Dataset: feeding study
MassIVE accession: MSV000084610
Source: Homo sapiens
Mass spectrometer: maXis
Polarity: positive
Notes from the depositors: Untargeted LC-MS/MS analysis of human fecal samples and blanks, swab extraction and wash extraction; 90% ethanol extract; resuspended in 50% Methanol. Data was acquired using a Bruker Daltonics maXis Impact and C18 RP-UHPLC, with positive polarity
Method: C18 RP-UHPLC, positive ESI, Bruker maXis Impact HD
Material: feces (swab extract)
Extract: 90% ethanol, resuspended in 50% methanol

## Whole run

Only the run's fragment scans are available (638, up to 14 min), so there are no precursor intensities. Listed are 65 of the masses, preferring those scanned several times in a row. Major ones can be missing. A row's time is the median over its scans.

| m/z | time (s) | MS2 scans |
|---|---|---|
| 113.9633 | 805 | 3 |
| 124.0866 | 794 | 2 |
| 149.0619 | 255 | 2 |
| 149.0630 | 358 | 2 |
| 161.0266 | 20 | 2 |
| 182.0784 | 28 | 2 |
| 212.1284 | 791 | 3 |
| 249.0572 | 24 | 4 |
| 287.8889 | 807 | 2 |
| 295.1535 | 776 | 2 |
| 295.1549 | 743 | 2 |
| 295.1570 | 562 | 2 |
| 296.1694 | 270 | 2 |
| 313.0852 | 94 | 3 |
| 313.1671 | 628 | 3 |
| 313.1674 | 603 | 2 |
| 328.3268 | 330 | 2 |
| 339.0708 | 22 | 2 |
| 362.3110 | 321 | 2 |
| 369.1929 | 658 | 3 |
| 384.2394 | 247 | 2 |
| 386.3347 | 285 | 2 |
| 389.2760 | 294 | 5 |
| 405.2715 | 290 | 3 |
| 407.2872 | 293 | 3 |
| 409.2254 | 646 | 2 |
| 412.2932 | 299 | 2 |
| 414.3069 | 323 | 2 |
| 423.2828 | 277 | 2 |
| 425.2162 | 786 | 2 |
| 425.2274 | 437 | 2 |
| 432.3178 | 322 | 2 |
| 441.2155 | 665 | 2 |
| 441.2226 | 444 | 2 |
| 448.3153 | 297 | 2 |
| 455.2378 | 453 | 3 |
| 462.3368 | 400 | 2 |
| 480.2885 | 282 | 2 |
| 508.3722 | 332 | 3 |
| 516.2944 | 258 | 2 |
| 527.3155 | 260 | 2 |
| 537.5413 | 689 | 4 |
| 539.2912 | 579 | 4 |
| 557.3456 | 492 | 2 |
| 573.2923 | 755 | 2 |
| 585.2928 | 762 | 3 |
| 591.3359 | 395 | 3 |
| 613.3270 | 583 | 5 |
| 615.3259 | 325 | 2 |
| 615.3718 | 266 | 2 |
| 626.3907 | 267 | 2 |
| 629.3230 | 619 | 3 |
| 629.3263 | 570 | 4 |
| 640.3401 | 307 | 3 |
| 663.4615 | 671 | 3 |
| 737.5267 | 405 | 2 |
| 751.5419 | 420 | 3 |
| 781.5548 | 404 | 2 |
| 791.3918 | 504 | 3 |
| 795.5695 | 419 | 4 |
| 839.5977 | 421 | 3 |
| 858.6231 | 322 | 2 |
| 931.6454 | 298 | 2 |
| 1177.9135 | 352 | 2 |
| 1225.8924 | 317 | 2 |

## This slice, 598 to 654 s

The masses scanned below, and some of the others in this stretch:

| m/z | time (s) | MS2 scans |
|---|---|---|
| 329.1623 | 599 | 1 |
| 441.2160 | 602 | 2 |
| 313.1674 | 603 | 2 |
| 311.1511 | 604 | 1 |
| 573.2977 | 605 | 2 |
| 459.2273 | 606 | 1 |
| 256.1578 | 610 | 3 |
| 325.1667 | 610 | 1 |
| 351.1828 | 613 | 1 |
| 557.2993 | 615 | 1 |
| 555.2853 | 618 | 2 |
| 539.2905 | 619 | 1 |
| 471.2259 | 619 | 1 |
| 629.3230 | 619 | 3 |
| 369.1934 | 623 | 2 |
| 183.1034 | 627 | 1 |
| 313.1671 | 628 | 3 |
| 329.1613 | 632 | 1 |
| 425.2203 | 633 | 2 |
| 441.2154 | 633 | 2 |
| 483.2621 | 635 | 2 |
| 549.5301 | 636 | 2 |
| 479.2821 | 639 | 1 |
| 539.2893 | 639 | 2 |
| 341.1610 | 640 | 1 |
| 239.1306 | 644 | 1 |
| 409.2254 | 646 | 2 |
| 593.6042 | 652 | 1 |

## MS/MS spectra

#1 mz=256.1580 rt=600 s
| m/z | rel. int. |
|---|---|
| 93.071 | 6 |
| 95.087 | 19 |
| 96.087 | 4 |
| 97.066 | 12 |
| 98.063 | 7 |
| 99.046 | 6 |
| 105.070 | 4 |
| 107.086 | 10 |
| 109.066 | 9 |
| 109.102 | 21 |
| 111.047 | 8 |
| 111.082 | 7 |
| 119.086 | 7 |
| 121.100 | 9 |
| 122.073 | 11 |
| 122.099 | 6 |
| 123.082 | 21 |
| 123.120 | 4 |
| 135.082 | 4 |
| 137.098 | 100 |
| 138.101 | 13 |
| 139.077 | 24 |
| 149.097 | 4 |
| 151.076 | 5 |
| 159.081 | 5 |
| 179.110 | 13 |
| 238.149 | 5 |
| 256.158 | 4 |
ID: Small ions: 137.098 C9H13O+, 119.086 C9H11+, 109.102 C8H13+, 107.086 C8H11+, 99.046 C5H7O2+, 95.087 C7H11+, 93.071 C7H9+. No formula scored well. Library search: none.

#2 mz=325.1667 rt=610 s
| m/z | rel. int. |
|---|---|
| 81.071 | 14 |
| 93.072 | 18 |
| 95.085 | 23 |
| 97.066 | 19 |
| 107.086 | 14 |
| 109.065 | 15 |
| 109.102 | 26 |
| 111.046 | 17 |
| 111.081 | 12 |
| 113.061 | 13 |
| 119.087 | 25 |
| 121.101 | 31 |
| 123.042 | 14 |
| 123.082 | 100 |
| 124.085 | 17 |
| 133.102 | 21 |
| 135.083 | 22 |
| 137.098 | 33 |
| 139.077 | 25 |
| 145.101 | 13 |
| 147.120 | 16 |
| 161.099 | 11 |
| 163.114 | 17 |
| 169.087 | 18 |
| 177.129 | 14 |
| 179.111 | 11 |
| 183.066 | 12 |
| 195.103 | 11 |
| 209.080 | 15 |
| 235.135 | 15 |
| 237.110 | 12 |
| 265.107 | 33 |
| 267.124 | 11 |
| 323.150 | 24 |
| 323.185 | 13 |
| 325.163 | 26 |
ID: Mass differences fit C6H10O4 to 179.111, C6H10O5 to 163.114, C6H12O6 to 145.101. Small ions: 133.102 C10H13+, 111.046 C6H7O2+, 109.102 C8H13+, 107.086 C8H11+, 81.071 C6H9+. No formula scored well. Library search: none.

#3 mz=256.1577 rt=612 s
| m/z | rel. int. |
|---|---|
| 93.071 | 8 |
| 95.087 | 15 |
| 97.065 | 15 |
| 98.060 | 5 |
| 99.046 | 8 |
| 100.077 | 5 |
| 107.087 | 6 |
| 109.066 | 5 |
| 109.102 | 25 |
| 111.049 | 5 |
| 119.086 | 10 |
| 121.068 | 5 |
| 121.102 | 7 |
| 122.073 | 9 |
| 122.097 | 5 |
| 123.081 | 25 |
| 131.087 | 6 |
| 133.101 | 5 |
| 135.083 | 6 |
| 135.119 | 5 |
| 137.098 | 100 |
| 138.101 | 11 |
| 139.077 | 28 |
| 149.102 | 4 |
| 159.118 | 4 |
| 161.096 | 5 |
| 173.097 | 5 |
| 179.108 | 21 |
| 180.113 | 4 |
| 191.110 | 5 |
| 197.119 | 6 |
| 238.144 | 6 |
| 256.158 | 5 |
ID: The ion is C13H22NO4+.
Peak formulas, by exact mass: 93.071 C7H9+; 95.087 C7H11+; 97.065 C6H9O+; 98.060 C5H8NO+; 100.077 C5H10NO+; 107.087 C8H11+; 109.066 C7H9O+; 109.102 C8H13+; 119.086 C9H11+; 121.102 C9H13+; 122.097 C8H12N+; 131.087 C10H11+; 133.101 C10H13+; 139.077 C8H11O2+; 159.118 C12H15+; 161.096 C11H13O+; 173.097 C12H13O+; 179.108 C11H15O2+; 197.119 C11H17O3+; 238.144 C13H20NO3+

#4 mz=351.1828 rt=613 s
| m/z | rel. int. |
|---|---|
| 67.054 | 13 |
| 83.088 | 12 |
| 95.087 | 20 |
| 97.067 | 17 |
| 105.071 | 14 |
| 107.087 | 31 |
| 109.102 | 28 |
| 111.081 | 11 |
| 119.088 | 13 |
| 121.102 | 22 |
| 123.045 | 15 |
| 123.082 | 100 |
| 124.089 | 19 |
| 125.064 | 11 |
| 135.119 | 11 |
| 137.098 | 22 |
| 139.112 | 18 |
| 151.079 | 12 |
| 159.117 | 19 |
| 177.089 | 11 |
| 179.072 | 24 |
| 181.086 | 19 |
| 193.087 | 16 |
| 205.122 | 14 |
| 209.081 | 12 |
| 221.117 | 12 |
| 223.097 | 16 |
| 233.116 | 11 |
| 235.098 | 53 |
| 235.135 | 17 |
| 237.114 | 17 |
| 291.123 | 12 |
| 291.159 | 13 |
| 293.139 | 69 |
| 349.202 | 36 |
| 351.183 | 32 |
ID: Best ion formula, uncertain: C19H27O6+. This spectrum alone may not be enough to confirm it.
Peak formulas, by exact mass: 67.054 C5H7+; 105.071 C8H9+; 107.087 C8H11+; 109.102 C8H13+; 111.081 C7H11O+; 121.102 C9H13+; 139.112 C9H15O+; 159.117 C12H15+; 177.089 C11H13O2+; 179.072 C10H11O3+; 181.086 C10H13O3+; 193.087 C11H13O3+; 205.122 C13H17O2+; 221.117 C13H17O3+; 223.097 C12H15O4+; 233.116 C14H17O3+; 235.098 C13H15O4+; 235.135 C14H19O3+; 237.114 C13H17O4+; 291.123 C16H19O5+; 291.159 C17H23O4+; 293.139 C16H21O5+; 351.183 precursor

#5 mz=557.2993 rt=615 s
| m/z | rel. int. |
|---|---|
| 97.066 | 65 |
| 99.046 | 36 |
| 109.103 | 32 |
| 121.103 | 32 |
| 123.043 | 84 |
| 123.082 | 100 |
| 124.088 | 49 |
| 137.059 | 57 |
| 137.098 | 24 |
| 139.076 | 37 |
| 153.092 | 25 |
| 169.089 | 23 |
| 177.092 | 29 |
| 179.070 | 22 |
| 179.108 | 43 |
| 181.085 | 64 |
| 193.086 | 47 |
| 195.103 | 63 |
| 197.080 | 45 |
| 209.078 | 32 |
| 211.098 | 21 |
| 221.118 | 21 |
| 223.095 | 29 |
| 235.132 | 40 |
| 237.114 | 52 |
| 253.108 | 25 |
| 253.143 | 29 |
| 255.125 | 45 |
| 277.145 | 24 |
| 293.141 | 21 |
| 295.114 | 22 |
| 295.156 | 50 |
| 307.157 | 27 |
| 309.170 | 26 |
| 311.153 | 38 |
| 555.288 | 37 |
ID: Small ions: 109.103 C8H13+. Candidate ion formulas, none certain: C25H49O11S+, score 0.15. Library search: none.

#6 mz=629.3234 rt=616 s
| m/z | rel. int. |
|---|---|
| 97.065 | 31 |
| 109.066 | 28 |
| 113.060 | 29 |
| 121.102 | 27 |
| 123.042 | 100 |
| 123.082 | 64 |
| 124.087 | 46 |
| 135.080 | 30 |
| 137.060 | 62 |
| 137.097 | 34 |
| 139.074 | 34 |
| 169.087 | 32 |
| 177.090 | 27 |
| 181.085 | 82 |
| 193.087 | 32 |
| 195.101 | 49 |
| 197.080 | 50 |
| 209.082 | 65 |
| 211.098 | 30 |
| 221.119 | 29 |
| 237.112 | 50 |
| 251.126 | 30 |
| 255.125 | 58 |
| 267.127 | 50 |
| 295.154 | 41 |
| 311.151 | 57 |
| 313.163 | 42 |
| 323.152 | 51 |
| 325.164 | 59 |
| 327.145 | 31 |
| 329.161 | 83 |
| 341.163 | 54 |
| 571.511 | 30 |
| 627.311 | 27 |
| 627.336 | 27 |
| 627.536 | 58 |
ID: Small ions: 121.102 C9H13+, 109.066 C7H9O+. No formula scored well. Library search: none.

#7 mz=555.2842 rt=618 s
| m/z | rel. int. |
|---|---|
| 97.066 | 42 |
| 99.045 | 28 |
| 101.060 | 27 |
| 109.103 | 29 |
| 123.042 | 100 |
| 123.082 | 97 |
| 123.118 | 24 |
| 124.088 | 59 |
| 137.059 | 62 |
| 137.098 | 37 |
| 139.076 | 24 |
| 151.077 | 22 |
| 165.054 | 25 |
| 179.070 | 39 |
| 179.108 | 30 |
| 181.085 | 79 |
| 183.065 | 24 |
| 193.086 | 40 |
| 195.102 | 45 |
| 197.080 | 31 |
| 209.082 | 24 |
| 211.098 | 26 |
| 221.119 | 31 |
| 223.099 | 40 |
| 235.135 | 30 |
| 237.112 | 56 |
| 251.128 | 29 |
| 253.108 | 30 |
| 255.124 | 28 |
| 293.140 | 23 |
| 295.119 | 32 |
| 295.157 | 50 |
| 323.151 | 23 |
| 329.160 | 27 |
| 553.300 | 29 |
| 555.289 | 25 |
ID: Small ions: 137.098 C9H13O+, 123.118 C9H15+, 109.103 C8H13+. No formula scored well. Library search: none.

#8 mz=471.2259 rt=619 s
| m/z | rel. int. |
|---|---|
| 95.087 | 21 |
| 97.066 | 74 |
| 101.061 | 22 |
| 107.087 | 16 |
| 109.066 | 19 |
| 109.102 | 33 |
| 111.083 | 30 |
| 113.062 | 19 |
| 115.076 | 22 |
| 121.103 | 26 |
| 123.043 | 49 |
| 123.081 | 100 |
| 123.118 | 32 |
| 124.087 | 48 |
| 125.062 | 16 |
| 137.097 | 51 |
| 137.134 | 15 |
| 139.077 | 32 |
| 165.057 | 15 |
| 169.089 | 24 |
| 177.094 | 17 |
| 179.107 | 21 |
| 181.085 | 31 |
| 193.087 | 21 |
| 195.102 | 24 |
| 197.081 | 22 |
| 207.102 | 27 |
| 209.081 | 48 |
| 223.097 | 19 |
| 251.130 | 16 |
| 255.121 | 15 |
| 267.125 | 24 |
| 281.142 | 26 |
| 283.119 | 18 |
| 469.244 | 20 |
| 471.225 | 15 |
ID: Small ions: 137.134 C10H17+, 137.097 C9H13O+, 123.118 C9H15+, 121.103 C9H13+, 109.102 C8H13+, 107.087 C8H11+, 95.087 C7H11+. No formula scored well. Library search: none.

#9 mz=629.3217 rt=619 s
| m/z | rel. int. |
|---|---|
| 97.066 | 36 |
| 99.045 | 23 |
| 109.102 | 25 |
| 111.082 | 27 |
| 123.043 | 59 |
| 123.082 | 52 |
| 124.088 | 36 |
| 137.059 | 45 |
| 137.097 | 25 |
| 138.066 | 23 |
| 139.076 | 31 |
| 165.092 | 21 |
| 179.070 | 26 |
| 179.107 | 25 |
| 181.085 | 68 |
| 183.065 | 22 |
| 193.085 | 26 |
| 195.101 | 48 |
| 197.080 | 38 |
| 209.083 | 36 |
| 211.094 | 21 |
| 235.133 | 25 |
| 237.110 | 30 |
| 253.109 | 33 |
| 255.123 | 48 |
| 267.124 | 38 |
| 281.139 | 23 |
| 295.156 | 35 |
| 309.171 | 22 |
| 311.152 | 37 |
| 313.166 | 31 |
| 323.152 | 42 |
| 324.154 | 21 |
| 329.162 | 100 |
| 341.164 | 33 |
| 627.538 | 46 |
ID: Small ions: 109.102 C8H13+, 99.045 C5H7O2+. No formula scored well. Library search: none.

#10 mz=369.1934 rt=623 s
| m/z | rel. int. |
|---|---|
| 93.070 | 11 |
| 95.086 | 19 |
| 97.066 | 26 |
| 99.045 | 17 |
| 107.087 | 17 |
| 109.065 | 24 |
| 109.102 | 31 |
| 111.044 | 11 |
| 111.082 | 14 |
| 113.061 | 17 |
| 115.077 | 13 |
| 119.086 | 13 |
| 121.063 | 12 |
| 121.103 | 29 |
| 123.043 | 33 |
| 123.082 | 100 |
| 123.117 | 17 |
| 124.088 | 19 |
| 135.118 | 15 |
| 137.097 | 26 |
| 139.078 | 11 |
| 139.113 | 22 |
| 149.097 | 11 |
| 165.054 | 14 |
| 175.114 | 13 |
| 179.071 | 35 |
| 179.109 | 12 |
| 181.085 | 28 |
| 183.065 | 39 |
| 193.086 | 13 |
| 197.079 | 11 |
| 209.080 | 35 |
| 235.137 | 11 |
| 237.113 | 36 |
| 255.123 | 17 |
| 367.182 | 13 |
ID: Best ion formula, uncertain: C19H29O7+. This spectrum alone may not be enough to confirm it.
Peak formulas, by exact mass: 93.070 C7H9+; 95.086 C7H11+; 97.066 C6H9O+; 99.045 C5H7O2+; 107.087 C8H11+; 109.065 C7H9O+; 109.102 C8H13+; 111.044 C6H7O2+; 111.082 C7H11O+; 113.061 C6H9O2+; 119.086 C9H11+; 121.063 C8H9O+; 123.117 C9H15+; 135.118 C10H15+; 137.097 C9H13O+; 139.113 C9H15O+; 149.097 C10H13O+; 165.054 C9H9O3+; 179.071 C10H11O3+; 181.085 C10H13O3+; 183.065 C9H11O4+; 193.086 C11H13O3+; 197.079 C10H13O4+; 237.113 C13H17O4+; 255.123 C13H19O5+

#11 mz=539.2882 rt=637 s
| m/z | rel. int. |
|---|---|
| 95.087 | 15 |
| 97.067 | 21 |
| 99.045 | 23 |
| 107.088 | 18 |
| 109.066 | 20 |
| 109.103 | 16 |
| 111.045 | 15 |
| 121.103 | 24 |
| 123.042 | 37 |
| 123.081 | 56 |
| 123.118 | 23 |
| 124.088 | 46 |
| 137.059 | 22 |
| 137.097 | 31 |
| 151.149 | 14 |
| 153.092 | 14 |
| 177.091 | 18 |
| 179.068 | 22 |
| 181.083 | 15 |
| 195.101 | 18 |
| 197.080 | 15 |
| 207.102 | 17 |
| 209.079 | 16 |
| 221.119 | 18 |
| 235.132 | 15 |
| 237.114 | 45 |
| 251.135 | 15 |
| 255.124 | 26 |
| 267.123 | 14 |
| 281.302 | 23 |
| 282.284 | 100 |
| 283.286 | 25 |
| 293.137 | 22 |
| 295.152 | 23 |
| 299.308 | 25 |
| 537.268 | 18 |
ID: Small ions: 151.149 C11H19+, 123.118 C9H15+, 121.103 C9H13+, 109.103 C8H13+, 109.066 C7H9O+, 99.045 C5H7O2+, 95.087 C7H11+. No formula scored well. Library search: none.

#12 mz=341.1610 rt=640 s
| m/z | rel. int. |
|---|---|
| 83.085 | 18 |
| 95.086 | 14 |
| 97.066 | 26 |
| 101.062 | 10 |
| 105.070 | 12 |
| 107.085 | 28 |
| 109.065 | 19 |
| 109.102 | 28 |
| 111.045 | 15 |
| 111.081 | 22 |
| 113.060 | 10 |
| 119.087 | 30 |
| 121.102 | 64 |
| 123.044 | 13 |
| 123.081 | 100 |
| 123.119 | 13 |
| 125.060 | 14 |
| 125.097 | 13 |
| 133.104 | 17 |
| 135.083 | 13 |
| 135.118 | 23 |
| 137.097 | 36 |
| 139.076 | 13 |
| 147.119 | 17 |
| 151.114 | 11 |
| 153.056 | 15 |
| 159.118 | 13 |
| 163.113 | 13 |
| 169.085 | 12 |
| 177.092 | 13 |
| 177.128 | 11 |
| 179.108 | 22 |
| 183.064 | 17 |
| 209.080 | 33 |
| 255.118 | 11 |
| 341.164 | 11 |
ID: Mass differences fit C6H10O5 to 179.108. Small ions: 135.118 C10H15+, 121.102 C9H13+, 109.102 C8H13+, 105.070 C8H9+, 95.086 C7H11+, 83.085 C6H11+. Candidate ion formulas, none certain: C17H25O7+, score 0.40; C14H29O7S+, score 0.31. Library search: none.

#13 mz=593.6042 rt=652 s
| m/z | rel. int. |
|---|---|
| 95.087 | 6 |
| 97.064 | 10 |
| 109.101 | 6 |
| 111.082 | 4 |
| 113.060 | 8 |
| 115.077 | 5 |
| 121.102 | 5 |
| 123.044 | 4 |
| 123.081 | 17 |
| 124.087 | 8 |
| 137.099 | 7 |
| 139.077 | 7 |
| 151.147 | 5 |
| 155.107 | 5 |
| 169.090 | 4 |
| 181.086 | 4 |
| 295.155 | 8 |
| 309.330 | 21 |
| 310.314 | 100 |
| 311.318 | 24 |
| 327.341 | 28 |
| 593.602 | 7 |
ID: The ion is C38H77N2O2+. A better scan would help confirm this. Some main peaks are unassigned, so the spectrum may be mixed.

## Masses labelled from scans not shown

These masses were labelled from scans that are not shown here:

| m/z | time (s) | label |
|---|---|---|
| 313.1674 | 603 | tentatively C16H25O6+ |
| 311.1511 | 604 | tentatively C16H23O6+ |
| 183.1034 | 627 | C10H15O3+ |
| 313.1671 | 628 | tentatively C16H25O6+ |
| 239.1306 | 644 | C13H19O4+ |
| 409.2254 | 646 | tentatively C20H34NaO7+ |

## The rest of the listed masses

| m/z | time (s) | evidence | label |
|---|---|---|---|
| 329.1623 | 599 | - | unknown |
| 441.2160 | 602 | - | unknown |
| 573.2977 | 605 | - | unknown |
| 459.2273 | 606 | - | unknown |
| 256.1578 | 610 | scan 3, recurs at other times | C13H22NO4+ (perhaps background, or a peak's tail) |
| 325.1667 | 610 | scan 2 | unknown |
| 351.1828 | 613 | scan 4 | tentatively C19H27O6+ |
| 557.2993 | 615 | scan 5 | unknown |
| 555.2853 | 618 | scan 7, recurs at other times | unknown (perhaps background, or a peak's tail) |
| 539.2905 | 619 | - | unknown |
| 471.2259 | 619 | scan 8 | unknown |
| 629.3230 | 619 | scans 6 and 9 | unknown |
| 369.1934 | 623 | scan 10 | tentatively C19H29O7+ |
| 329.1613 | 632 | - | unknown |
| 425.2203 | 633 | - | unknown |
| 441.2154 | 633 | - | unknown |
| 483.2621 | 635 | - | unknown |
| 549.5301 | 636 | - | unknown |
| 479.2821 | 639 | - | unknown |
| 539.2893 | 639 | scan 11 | unknown |
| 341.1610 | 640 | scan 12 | unknown |
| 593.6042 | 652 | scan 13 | probably C38H77N2O2+ (the spectrum may be mixed) |